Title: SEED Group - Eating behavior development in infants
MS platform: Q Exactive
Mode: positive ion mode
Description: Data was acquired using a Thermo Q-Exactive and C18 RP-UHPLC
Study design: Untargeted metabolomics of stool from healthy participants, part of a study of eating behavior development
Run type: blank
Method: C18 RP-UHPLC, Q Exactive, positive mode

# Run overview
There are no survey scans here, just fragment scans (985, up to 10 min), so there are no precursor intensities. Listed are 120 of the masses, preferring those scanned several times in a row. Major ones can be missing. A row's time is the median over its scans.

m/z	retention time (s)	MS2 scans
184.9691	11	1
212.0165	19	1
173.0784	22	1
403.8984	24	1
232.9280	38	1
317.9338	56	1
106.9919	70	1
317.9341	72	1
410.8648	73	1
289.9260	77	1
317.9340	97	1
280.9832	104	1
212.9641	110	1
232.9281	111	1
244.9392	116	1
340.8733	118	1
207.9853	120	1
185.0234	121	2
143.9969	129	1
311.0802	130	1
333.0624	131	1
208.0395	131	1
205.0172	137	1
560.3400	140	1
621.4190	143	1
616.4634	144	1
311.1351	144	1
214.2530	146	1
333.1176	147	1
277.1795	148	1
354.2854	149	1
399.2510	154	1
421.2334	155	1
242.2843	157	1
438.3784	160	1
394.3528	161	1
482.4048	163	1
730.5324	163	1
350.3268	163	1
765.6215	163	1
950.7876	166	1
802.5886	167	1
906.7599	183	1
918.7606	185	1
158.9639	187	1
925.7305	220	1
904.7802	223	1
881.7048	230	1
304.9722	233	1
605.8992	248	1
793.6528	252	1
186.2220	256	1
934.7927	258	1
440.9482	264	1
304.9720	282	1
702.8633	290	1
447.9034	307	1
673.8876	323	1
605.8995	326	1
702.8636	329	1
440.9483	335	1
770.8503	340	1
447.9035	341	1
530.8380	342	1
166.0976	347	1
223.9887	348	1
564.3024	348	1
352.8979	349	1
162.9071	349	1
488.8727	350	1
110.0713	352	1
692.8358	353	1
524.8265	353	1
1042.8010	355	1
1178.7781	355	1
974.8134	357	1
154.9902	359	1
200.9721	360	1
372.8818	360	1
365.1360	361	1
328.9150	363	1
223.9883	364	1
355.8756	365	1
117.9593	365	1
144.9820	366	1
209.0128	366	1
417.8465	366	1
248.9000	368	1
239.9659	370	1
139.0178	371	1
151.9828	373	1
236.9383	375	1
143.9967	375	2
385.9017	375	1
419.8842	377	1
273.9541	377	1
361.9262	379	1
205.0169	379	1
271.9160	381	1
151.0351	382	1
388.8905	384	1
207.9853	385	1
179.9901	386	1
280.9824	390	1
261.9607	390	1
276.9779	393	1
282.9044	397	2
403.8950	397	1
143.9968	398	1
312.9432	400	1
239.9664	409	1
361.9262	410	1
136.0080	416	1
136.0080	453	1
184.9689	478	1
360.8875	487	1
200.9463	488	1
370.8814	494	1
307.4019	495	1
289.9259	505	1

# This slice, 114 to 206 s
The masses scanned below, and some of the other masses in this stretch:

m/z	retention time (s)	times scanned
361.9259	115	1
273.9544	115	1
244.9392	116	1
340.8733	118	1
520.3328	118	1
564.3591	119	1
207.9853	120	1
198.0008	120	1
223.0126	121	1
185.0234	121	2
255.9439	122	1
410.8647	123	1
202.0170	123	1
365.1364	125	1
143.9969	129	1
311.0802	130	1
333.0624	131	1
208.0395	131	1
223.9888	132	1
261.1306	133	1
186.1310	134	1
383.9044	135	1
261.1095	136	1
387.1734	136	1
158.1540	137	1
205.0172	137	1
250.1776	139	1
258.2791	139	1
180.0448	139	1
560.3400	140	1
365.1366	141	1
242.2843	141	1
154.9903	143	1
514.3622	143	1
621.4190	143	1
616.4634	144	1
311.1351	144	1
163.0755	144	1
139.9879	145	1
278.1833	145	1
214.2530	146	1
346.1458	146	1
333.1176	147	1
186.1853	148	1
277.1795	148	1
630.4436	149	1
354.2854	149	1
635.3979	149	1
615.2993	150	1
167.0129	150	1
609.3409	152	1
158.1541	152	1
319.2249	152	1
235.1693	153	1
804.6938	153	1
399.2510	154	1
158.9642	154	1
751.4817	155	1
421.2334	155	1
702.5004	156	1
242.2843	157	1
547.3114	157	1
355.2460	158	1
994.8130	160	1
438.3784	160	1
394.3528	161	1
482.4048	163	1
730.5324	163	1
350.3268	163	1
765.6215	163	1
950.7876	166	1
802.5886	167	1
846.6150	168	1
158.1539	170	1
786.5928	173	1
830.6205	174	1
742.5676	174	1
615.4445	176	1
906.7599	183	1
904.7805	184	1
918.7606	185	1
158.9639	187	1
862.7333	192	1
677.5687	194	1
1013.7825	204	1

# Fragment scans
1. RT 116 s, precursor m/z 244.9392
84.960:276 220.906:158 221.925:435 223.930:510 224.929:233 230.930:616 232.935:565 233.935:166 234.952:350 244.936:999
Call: Reads as inorganic or metal-containing ion. Confidence 0.80.

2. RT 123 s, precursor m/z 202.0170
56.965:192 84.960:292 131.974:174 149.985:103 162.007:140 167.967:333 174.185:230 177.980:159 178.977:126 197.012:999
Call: Reads as inorganic or metal-containing ion. Confidence 0.65.

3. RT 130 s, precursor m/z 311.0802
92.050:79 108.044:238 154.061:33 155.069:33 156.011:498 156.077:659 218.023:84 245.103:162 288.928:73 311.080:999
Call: Putatively Sulfadimethoxine (C12H14N4O4S, [M+H]+): COc1cc(NS(=O)(=O)c2ccc(N)cc2)nc(OC)n1 Stereochemistry is not determined. (Benzenoids > Benzene and substituted derivatives).
Peak formulas, by exact mass: 311.080 C12H15N4O4S+ precursor | 245.103 C12H13N4O2+ | 218.023 C6H8N3O4S+ (piece *S(=O)(=O)Nc1cc(OC)nc(OC)n1) | 156.077 C6H10N3O2+ (piece *Nc1cc(OC)nc(OC)n1) | 156.011 C6H6NO2S+ (piece *S(=O)(=O)c1ccc(N)cc1) | 154.061 C6H8N3O2+ (piece *Nc1cc(OC)nc(OC)n1) | 108.044 C6H6NO+ | 92.050 C6H6N+ (piece *c1ccc(N)cc1)

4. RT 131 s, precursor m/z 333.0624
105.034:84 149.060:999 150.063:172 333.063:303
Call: Comes out with scan 3, and the two masses fit one molecule, C12H14N4O4S, as [M+H]+ there and [M+Na]+ here. [M+Na]+ of C12H14N4O4S, probably Sulfadimethoxine, COc1cc(NS(=O)(=O)c2ccc(N)cc2)nc(OC)n1. Confidence 0.74. Likely class: Benzene and substituted derivatives. This ion alone may not settle the call.
Peak formulas, by exact mass: 333.063 C12H14N4NaO4S+ precursor | 149.060 C9H9O2+ | 105.034 C7H5O+

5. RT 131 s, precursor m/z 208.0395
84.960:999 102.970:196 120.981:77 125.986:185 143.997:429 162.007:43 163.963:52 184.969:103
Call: Likely calcium adduct ion: CaC7H10N3O2+. Confidence 0.80.

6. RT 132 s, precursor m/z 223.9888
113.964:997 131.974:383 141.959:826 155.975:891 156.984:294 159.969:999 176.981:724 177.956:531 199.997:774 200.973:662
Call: Reads as inorganic or metal-containing ion. Confidence 0.80.

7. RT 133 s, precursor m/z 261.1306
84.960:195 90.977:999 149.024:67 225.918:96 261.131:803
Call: Reads as inorganic or metal-containing ion. Confidence 0.80.

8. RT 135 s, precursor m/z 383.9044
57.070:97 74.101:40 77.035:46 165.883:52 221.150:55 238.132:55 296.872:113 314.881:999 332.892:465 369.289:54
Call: Reads as inorganic or metal-containing ion. Confidence 0.80.

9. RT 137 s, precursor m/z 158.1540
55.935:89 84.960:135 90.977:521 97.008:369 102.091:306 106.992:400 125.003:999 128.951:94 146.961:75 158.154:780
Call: Composition C9H20NO+; not identified further. This scan alone may not settle the call. Much of the strong signal is not assigned to this ion.

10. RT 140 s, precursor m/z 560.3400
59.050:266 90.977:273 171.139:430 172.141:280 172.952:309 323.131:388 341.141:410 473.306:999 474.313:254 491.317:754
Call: No confident match or formula.

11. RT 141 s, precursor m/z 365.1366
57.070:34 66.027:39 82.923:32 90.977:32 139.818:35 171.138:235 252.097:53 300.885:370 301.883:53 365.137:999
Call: No annotation.

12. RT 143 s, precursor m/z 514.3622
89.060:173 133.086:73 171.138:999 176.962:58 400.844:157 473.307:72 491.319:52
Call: Unassigned.

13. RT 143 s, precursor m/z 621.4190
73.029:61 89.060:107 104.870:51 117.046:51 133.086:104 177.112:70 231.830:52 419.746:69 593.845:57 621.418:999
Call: Composition C30H62NaO11+; not identified further. This ion alone may not settle the call.

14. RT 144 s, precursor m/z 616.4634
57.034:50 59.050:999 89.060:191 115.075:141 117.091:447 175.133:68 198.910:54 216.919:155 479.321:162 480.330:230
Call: [M+NH4]+ of C30H62O11; best candidate, uncertain: PPG (10), CC(O)COC(C)COC(C)COC(C)COC(C)COC(C)COC(C)COC(C)COC(C)COC(C)CO. Confidence 0.57. Likely class: Organooxygen compounds.
Peak formulas, by exact mass: 175.133 C9H19O3+ | 117.091 C6H13O2+ | 115.075 C6H11O2+ | 89.060 C4H9O2+ | 59.050 C3H7O+ | 57.034 C3H5O+
Candidates for C30H62O11 [M+NH4]+, with the chance of each: PPG (10), CC(O)COC(C)COC(C)COC(C)COC(C)COC(C)COC(C)COC(C)COC(C)COC(C)CO, p=57% | other, p=43%

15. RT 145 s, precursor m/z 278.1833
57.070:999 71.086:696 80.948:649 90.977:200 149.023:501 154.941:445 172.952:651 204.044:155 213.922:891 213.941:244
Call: Composition C17H25O3+; not identified further. What was isolated is the M+1 isotope of that ion.

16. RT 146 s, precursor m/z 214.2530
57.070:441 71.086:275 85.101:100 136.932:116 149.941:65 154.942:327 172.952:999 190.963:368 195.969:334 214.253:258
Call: Composition C14H32N+; not identified further. Much of the strong signal is not assigned to this ion.

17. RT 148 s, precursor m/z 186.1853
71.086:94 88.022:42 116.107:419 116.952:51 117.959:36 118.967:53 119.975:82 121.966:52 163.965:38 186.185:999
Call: Ion C11H24NO+, likely [M+H]+ of C11H23NO; structure open. Confidence 0.83.
Peak formulas, by exact mass: 186.185 C11H24NO+ precursor | 116.107 C6H14NO+ | 71.086 C5H11+
Candidates for C11H23NO [M+H]+, with the chance of each: CCC(C)CNC(=O)C(C)C(C)C (in silico), p=9% | 2,3-dimethyl-N-(3-methylbutyl)butanamide, CC(C)CCNC(=O)C(C)C(C)C, p=3% | N-[(2S)-2-methylbutyl]hexanamide, CCCCCC(=O)NCC(C)CC, p=3% | other, p=85%

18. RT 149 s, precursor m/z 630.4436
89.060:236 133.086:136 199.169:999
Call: [M+NH4]+ of C30H60O12, probably CCCCCCCCCC(=O)OCCOCCOCCOCCOCCOCCOCCOCCOCCOCCO. Confidence 0.74. Likely class: Fatty Acyls.
Peak formulas, by exact mass: 199.169 C12H23O2+ (piece *CCOC(=O)CCCCCCCCC) | 133.086 C6H13O3+ (piece *CCOCCOCCO) | 89.060 C4H9O2+ (piece *CCOCCO)
Candidates for C30H60O12 [M+NH4]+, with the chance of each: CCCCCCCCCC(=O)OCCOCCOCCOCCOCCOCCOCCOCCOCCOCCO, p=74% | other, p=26%

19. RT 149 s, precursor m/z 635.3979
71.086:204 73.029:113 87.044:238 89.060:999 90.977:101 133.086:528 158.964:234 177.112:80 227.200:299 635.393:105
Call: Comes out with scan 18, and together they fit one molecule, C30H60O12, as [M+NH4]+ there and [M+Na]+ here. [M+Na]+ of C30H60O12; best candidate, uncertain: CCCCCCCCCC(=O)OCCOCCOCCOCCOCCOCCOCCOCCOCCOCCO. Confidence 0.70. Likely class: Fatty Acyls. This ion alone may not settle the call.
Peak formulas, by exact mass: 635.393 C30H60NaO12+ precursor | 227.200 C14H27O2+ | 177.112 C8H17O4+ | 133.086 C6H13O3+ | 89.060 C4H9O2+ | 87.044 C4H7O2+ | 73.029 C3H5O2+ | 71.086 C5H11+

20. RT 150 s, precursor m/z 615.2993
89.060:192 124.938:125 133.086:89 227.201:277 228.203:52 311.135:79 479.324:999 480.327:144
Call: Unassigned.

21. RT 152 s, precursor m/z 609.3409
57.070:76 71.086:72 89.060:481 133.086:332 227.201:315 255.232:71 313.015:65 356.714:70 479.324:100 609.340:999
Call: Tentative formulas, best first: C36H49O8+, score 0.56. Top candidate: [M+H]+ of C36H48O8. If C36H49O8+: assigned product ions: 255.232 C16H31O2+, 227.201 C14H27O2+, 71.086 C5H11+, 57.070 C4H9+.

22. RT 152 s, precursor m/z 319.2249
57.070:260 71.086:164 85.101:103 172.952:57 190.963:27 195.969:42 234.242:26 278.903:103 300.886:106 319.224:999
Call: Unassigned.

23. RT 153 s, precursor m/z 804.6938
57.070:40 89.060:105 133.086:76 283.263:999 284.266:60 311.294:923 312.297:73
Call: Likely CCCCCCCCCCCCCCCCCC(=O)OCCOCCOCCOCCOCCOCCOC(=O)CCCCCCCCCCCCCCC or a close isomer (C46H90O9, [M+NH4]+). Confidence 0.72.
Peak formulas, by exact mass: 311.294 C20H39O2+ | 283.263 C18H35O2+ | 57.070 C4H9+

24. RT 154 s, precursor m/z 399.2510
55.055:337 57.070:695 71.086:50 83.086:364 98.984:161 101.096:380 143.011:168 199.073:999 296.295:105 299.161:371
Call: [M+H]+ of C18H39O7P: Tri(butoxyethyl)phosphate, CCCCOCCOP(=O)(OCCOCCCC)OCCOCCCC, or an isomer much like it. Confidence 0.96. Likely class: Organic phosphoric acids and derivatives.
Peak formulas, by exact mass: 299.161 C12H28O6P+ | 199.073 C6H16O5P+ | 143.011 C2H8O5P+ | 101.096 C6H13O+ | 98.984 H4O4P+ | 83.086 C6H11+ | 71.086 C5H11+ | 57.070 C4H9+ | 55.055 C4H7+
Candidates for C18H39O7P [M+H]+, with the chance of each: Tri(butoxyethyl)phosphate, CCCCOCCOP(=O)(OCCOCCCC)OCCOCCCC, p=48% | other, p=52%

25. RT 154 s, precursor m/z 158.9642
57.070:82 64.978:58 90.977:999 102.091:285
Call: Reads as salt cluster ion. Confidence 0.80.

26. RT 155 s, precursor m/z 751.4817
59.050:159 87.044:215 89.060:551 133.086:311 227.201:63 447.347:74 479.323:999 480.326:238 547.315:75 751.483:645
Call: No annotation.

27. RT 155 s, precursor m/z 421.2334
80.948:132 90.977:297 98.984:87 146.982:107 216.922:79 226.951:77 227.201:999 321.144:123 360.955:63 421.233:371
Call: Comes out with scan 24, and the two masses fit one molecule, C18H39O7P, as [M+H]+ there and [M+Na]+ here. [M+Na]+ of C18H39O7P; best candidate, uncertain: Tri(butoxyethyl)phosphate, CCCCOCCOP(=O)(OCCOCCCC)OCCOCCCC. Confidence 0.68. Likely class: Organic phosphoric acids and derivatives. This scan alone may not settle the call.
Peak formulas, by exact mass: 421.233 C18H39NaO7P+ precursor | 321.144 C12H27NaO6P+ | 227.201 C14H27O2+ | 146.982 C2H5NaO4P+
Candidates for C18H39O7P [M+Na]+, with the chance of each: Tri(butoxyethyl)phosphate, CCCCOCCOP(=O)(OCCOCCCC)OCCOCCCC, p=68% | tris(6-hydroxyhexyl) phosphate, O=P(OCCCCCCO)(OCCCCCCO)OCCCCCCO, p=5% | tris[2-(2-methylpropoxy)ethyl] phosphate, CC(C)COCCOP(=O)(OCCOCC(C)C)OCCOCC(C)C, p=5% | other, p=22%

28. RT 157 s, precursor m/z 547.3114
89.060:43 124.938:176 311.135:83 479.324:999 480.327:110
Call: Tentative formulas, best first: C28H51O6S2+, score 0.11.

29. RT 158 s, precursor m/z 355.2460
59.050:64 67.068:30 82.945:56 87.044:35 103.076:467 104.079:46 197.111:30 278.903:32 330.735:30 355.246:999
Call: Tentative formulas, best first: C20H35O5+, score 0.11.

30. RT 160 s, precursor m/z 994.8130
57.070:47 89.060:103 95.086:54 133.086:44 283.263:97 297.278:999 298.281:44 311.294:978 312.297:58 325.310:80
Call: Ion formula probably C55H112NO13+. Confidence 0.59.
Peak formulas, by exact mass: 325.310 C21H41O2+ | 311.294 C20H39O2+ | 297.278 C19H37O2+ | 283.263 C18H35O2+ | 95.086 C7H11+ | 57.070 C4H9+
Candidates for C55H108O13 [M+NH4]+, with the chance of each: CCCCCCCCCCCCCCCCCC(=O)OCCOCCOCCOCCOCCOCCOCCOCCOCCOCCOC(=O)CCCCCCCCCCCCCCCC (in silico), p=22% | other, p=78%

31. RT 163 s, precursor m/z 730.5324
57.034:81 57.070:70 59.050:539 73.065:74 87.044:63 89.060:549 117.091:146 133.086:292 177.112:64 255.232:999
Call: [M+NH4]+ of C36H72O13; a weak lead is CCCCCCCCCCCCCC(=O)OCCOCCOCCOCCOCCOCCOCCOCCOCCOCCOCCO or something close to it. Confidence 0.61.
Peak formulas, by exact mass: 255.232 C16H31O2+ | 177.112 C8H17O4+ | 133.086 C6H13O3+ | 117.091 C6H13O2+ | 89.060 C4H9O2+ | 87.044 C4H7O2+ | 73.065 C4H9O+ | 59.050 C3H7O+ | 57.070 C4H9+ | 57.034 C3H5O+

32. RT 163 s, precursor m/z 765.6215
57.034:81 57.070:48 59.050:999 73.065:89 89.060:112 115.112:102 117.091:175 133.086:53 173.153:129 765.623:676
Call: [M+Na]+ of C44H86O8; a weak lead is CCCCCCCCCCCCCCCCCC(=O)OCCOCCOCCOCCOCCOC(=O)CCCCCCCCCCCCCCC or something close to it. This ion alone may not settle the call. Confidence 0.69.
Peak formulas, by exact mass: 765.623 C44H86NaO8+ precursor | 173.153 C10H21O2+ | 117.091 C6H13O2+ | 115.112 C7H15O+ | 73.065 C4H9O+ | 59.050 C3H7O+ | 57.070 C4H9+ | 57.034 C3H5O+

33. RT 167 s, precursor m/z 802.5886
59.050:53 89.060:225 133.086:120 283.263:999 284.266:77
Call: [M+NH4]+ of C40H80O14; a weak lead is CCCCCCCCCCCCCCCC(=O)OCCOCCOCCOCCOCCOCCOCCOCCOCCOCCOCCOCCO or something close to it. Confidence 0.52. Likely class: Fatty Acyls.
Peak formulas, by exact mass: 283.263 C18H35O2+ | 133.086 C6H13O3+ | 89.060 C4H9O2+ | 59.050 C3H7O+
Candidates for C40H80O14 [M+NH4]+, with the chance of each: CCCCCCCCCCCCCCCC(=O)OCCOCCOCCOCCOCCOCCOCCOCCOCCOCCOCCOCCO, p=42% | other, p=58%

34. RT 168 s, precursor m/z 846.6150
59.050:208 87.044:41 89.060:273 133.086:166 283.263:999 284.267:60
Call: [M+NH4]+ of C42H84O15; a weak lead is CCCCCCCCCCCCCCCC(=O)OCCOCCOCCOCCOCCOCCOCCOCCOCCOCCOCCOCCOCCO or something close to it. Confidence 0.52.
Peak formulas, by exact mass: 283.263 C18H35O2+ | 133.086 C6H13O3+ | 89.060 C4H9O2+ | 87.044 C4H7O2+ | 59.050 C3H7O+
Candidates for C42H84O15 [M+NH4]+, with the chance of each: CCCCCCCCCCCCCCCC(=O)OCCOCCOCCOCCOCCOCCOCCOCCOCCOCCOCCOCCOCCO, p=42% | other, p=58%

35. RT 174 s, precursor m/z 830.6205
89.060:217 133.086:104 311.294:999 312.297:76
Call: [M+NH4]+ of C42H84O14; a weak lead is CCCCCCCCCCCCCCCCCC(=O)OCCOCCOCCOCCOCCOCCOCCOCCOCCOCCOCCOCCO or something close to it. Confidence 0.52. Likely class: Fatty Acyls.
Peak formulas, by exact mass: 311.294 C20H39O2+ | 133.086 C6H13O3+ | 89.060 C4H9O2+
Candidates for C42H84O14 [M+NH4]+, with the chance of each: CCCCCCCCCCCCCCCCCC(=O)OCCOCCOCCOCCOCCOCCOCCOCCOCCOCCOCCOCCO, p=42% | other, p=58%

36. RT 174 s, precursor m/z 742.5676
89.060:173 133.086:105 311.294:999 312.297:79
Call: [M+NH4]+ of C38H76O12; a weak lead is CCCCCCCCCCCCCCCCCC(=O)OCCOCCOCCOCCOCCOCCOCCOCCOCCOCCO or something close to it. Confidence 0.55. Likely class: Fatty Acyls.
Peak formulas, by exact mass: 311.294 C20H39O2+ | 133.086 C6H13O3+ | 89.060 C4H9O2+

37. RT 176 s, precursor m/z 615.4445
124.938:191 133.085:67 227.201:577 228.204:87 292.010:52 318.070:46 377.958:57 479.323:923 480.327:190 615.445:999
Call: Tentative formulas, best first: C34H63O9+, score 0.20.

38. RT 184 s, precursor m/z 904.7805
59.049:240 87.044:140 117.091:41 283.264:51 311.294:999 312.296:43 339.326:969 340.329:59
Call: Unknown.

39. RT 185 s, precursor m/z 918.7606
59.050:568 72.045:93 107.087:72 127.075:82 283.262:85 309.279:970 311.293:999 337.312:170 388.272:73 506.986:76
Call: Not annotated.

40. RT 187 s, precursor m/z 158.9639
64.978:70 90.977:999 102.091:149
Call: Reads as salt cluster ion. Confidence 0.80.

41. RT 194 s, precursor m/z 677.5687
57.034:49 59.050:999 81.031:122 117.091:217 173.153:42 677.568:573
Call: Tentative formulas, best first: C42H77O6+, score 0.50; C40H78NaO6+, score 0.17. Top candidate: [M+H]+ of C42H76O6. If C42H77O6+: assigned product ions: 173.153 C10H21O2+, 117.091 C6H13O2+, 59.050 C3H7O+, 57.034 C3H5O+.

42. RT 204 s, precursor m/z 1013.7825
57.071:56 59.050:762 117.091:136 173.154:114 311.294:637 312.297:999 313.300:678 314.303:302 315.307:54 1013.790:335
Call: Unassigned.

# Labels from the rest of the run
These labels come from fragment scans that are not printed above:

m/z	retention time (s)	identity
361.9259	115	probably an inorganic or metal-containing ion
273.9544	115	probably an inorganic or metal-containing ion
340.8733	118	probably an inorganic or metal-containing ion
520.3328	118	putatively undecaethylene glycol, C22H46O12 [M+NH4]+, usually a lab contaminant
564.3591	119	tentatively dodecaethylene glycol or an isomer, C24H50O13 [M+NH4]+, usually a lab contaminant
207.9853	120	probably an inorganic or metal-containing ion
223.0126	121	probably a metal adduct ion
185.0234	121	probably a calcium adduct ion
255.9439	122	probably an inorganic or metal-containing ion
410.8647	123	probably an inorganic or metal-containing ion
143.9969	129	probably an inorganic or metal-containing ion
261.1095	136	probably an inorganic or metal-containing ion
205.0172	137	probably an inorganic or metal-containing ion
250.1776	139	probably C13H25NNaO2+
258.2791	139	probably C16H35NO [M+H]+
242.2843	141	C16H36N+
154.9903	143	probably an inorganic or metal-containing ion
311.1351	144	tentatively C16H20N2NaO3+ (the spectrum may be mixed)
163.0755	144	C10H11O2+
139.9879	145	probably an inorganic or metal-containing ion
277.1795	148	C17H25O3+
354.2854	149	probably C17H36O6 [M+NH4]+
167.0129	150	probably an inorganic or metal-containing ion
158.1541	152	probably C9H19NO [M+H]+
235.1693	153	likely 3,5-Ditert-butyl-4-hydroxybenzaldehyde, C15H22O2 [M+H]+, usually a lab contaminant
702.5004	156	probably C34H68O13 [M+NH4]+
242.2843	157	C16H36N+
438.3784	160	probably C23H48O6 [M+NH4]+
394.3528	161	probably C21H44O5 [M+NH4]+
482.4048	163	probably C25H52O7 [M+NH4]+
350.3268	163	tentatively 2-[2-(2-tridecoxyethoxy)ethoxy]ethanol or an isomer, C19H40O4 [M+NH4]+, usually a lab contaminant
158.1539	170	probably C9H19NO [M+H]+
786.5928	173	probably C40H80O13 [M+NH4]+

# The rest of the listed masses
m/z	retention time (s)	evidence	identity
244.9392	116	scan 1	probably an inorganic or metal-containing ion
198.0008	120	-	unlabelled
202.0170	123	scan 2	probably an inorganic or metal-containing ion
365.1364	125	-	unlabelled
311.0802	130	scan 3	putatively Sulfadimethoxine, C12H14N4O4S [M+H]+, often an added standard
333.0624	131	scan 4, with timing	probably [M+Na]+ of the molecule that gives 311.0802 (putatively Sulfadimethoxine), often an added standard
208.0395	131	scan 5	probably a calcium adduct ion
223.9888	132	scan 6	probably an inorganic or metal-containing ion
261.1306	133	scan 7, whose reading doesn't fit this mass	unlabelled
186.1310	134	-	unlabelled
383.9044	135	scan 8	probably an inorganic or metal-containing ion
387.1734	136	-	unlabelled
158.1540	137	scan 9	probably C9H20NO+ (the spectrum may be mixed)
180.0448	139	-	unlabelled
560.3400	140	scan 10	unlabelled
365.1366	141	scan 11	unlabelled
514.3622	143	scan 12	unlabelled
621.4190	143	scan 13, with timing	probably [M+Na]+ of the molecule that gives 616.4634 (tentatively PPG (10)), usually a lab contaminant
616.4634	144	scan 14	tentatively PPG (10), C30H62O11 [M+NH4]+, usually a lab contaminant
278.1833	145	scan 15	perhaps an isotope peak of C17H25O3+
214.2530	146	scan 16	probably C14H32N+ (the spectrum may be mixed)
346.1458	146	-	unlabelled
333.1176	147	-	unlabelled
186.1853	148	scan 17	probably C11H23NO [M+H]+
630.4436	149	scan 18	likely CCCCCCCCCC(=O)OCCOCCOCCOCCOCCOCCOCCOCCOCCOCCO, C30H60O12 [M+NH4]+, usually a lab contaminant
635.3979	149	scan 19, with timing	probably [M+Na]+ of the molecule that gives 630.4436 (C30H60O12), usually a lab contaminant
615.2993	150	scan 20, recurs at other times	unlabelled (perhaps background, or a peak's tail)
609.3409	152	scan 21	unlabelled
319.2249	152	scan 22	unlabelled
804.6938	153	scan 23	likely CCCCCCCCCCCCCCCCCC(=O)OCCOCCOCCOCCOCCOCCOC(=O)CCCCCCCCCCCCCCC or an isomer, C46H90O9 [M+NH4]+, usually a lab contaminant
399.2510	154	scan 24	Tri(butoxyethyl)phosphate or an isomer, C18H39O7P [M+H]+, usually a lab contaminant
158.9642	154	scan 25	probably a salt cluster ion
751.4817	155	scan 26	unlabelled
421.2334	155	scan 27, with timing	probably [M+Na]+ of the molecule that gives 399.2510 (Tri(butoxyethyl)phosphate or an isomer), usually a lab contaminant
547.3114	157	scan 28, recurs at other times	unlabelled (perhaps background, or a peak's tail)
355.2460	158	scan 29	unlabelled
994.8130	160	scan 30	tentatively C55H112NO13+
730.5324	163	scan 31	tentatively CCCCCCCCCCCCCC(=O)OCCOCCOCCOCCOCCOCCOCCOCCOCCOCCOCCO or an isomer, C36H72O13 [M+NH4]+, usually a lab contaminant
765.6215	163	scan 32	tentatively CCCCCCCCCCCCCCCCCC(=O)OCCOCCOCCOCCOCCOC(=O)CCCCCCCCCCCCCCC or an isomer, C44H86O8 [M+Na]+, usually a lab contaminant
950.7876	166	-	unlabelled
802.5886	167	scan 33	tentatively CCCCCCCCCCCCCCCC(=O)OCCOCCOCCOCCOCCOCCOCCOCCOCCOCCOCCOCCO or an isomer, C40H80O14 [M+NH4]+, usually a lab contaminant
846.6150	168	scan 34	tentatively CCCCCCCCCCCCCCCC(=O)OCCOCCOCCOCCOCCOCCOCCOCCOCCOCCOCCOCCOCCO or an isomer, C42H84O15 [M+NH4]+, usually a lab contaminant
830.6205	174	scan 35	tentatively CCCCCCCCCCCCCCCCCC(=O)OCCOCCOCCOCCOCCOCCOCCOCCOCCOCCOCCOCCO or an isomer, C42H84O14 [M+NH4]+, usually a lab contaminant
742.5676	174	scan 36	tentatively CCCCCCCCCCCCCCCCCC(=O)OCCOCCOCCOCCOCCOCCOCCOCCOCCOCCO or an isomer, C38H76O12 [M+NH4]+, usually a lab contaminant
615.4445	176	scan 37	unlabelled
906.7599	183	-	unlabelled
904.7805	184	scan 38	unlabelled
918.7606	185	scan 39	unlabelled
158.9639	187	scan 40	probably a salt cluster ion
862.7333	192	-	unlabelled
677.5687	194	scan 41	unlabelled
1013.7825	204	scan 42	unlabelled

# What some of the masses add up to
- At 130 s, 2 masses probably come from one molecule, putatively Sulfadimethoxine (C12H14N4O4S), often an added standard: 311.0802 [M+H]+ and 333.0624 [M+Na]+.
- At 144 s, 2 masses probably come from one molecule, tentatively PPG (10) (C30H62O11), usually a lab contaminant: 616.4634 [M+NH4]+ and 621.4190 [M+Na]+.
- At 149 s, 2 masses probably come from one molecule, likely CCCCCCCCCC(=O)OCCOCCOCCOCCOCCOCCOCCOCCOCCOCCO (C30H60O12), usually a lab contaminant: 630.4436 [M+NH4]+ and 635.3979 [M+Na]+.
- At 154 s, 2 masses probably come from one molecule, Tri(butoxyethyl)phosphate or an isomer (C18H39O7P), usually a lab contaminant: 399.2510 [M+H]+ and 421.2334 [M+Na]+.